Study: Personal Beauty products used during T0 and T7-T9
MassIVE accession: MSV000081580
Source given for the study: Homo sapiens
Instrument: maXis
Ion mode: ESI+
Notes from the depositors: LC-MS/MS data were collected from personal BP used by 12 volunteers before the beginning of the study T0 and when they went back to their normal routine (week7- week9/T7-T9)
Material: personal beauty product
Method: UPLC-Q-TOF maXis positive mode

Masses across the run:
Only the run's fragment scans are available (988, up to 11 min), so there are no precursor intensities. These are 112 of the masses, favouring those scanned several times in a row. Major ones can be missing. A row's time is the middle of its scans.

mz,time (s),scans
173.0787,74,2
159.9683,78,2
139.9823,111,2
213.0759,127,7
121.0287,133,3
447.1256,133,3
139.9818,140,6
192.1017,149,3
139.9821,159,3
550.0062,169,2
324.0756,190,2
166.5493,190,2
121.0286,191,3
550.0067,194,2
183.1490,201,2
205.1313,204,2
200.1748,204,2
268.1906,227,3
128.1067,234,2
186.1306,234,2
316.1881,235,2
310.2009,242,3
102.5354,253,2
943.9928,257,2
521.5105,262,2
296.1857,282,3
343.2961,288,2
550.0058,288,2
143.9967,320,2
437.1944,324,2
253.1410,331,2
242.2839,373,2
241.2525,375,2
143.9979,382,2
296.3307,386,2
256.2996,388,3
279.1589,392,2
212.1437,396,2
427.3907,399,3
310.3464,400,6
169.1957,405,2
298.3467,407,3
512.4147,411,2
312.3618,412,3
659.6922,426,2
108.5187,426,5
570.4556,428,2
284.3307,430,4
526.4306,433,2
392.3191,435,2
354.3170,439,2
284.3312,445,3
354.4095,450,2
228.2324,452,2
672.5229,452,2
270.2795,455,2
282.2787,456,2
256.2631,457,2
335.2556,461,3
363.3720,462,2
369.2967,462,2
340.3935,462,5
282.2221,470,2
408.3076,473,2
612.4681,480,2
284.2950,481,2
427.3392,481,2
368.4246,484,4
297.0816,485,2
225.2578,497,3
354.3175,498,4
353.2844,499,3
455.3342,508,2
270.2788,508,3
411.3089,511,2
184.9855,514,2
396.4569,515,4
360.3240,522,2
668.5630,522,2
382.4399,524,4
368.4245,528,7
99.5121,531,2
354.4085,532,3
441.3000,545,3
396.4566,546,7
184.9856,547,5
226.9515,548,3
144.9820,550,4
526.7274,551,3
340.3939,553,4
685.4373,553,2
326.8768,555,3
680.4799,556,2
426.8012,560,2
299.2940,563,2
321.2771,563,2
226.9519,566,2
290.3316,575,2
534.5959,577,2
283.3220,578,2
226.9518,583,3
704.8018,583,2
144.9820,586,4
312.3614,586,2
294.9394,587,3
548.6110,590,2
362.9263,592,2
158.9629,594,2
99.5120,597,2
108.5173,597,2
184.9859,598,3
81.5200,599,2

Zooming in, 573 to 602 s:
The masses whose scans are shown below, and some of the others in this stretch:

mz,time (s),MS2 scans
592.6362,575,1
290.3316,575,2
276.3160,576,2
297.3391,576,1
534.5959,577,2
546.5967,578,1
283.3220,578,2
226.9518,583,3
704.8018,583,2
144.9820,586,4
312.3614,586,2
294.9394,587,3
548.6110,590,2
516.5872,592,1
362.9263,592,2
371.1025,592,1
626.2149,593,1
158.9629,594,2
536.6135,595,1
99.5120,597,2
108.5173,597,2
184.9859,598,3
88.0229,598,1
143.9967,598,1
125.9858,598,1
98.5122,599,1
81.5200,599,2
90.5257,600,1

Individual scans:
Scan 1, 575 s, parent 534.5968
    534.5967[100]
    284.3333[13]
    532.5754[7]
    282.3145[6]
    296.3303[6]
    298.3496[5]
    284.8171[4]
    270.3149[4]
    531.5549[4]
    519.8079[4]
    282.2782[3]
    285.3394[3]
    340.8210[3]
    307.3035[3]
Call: Peaks explained: 296.3303 C20H42N+, 284.3333 C19H42N+, 282.3145 C19H40N+, 270.3149 C18H40N+. Best ion formula, uncertain: C37H76N+.

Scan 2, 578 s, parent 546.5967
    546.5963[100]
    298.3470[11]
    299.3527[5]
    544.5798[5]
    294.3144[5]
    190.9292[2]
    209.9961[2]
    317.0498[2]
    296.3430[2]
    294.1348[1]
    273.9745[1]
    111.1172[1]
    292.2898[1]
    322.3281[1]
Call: Best ion formula, uncertain: C38H76N+.

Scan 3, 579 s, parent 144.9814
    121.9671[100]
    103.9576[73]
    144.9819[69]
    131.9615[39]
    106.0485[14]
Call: Reads as iron adduct ion (FeC3H7NO2+). Estimated probability 0.95.

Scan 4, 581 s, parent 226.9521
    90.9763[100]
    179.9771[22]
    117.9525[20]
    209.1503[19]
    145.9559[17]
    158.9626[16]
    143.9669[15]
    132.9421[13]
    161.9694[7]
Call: Likely salt cluster ion. This scan alone may not settle the call. Estimated probability 0.78.

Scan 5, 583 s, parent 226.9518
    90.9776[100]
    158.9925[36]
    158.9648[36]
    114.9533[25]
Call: Likely salt cluster ion. This scan alone may not settle the call. Estimated probability 0.78.

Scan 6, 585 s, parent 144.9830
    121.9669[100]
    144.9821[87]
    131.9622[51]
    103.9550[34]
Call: Reads as chromium adduct ion (CrC2H7NO3+). Estimated probability 0.86.

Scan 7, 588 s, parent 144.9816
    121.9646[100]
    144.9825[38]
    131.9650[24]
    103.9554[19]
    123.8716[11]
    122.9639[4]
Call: Likely inorganic or metal-containing ion. Estimated probability 0.80.

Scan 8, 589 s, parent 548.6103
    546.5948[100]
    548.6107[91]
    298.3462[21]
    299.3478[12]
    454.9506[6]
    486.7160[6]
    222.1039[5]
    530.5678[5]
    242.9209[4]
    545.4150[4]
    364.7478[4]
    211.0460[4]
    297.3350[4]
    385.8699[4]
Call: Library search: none. Tentative formulas, best first: C38H78N+ 0.14.

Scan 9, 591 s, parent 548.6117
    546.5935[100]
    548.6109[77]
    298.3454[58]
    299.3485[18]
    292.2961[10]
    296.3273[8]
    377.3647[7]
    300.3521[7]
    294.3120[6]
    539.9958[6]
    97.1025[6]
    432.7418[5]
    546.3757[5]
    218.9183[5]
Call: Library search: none. Tentative formulas, best first: C38H78N+ 0.26.

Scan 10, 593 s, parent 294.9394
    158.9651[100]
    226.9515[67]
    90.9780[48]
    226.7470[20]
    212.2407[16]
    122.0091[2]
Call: Likely salt cluster ion. Estimated probability 0.97.

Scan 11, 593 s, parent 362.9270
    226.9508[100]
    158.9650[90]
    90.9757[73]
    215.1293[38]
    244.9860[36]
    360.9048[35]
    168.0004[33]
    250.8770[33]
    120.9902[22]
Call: Likely salt cluster ion. Estimated probability 0.80.

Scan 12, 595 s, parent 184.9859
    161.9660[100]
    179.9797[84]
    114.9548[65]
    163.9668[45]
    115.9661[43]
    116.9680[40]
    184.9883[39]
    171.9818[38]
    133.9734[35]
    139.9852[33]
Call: Likely inorganic or metal-containing ion. This scan alone may not settle the call. Estimated probability 0.78.

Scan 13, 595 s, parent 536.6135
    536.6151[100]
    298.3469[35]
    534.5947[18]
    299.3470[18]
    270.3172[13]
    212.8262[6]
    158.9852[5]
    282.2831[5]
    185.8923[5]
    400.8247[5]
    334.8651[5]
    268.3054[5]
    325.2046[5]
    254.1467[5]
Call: Fragments: 298.3469 C20H44N+, 270.3172 C18H40N+. Best ion formula, uncertain: C37H78N+.

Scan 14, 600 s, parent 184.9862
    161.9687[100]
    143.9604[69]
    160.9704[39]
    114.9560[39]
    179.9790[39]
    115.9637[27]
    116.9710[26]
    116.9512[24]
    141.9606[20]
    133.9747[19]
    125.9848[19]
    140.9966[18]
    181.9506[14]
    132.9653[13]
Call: Likely inorganic or metal-containing ion. This scan alone may not settle the call. Estimated probability 0.78.

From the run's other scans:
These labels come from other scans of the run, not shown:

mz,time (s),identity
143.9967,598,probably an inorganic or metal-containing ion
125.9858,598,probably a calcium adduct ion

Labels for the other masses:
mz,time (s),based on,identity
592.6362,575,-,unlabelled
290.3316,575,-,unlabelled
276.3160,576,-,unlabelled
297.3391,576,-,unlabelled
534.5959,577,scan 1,tentatively C37H76N+
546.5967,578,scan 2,tentatively C38H76N+
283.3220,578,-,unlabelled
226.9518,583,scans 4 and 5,probably a salt cluster ion
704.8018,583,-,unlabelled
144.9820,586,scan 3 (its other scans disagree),probably an iron adduct ion
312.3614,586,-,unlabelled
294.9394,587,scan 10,probably a salt cluster ion
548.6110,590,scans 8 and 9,unlabelled
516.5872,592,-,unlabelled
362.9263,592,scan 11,probably a salt cluster ion
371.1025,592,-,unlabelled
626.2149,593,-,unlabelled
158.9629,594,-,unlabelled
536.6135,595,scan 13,tentatively C37H78N+
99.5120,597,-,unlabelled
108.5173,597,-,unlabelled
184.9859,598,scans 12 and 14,probably an inorganic or metal-containing ion
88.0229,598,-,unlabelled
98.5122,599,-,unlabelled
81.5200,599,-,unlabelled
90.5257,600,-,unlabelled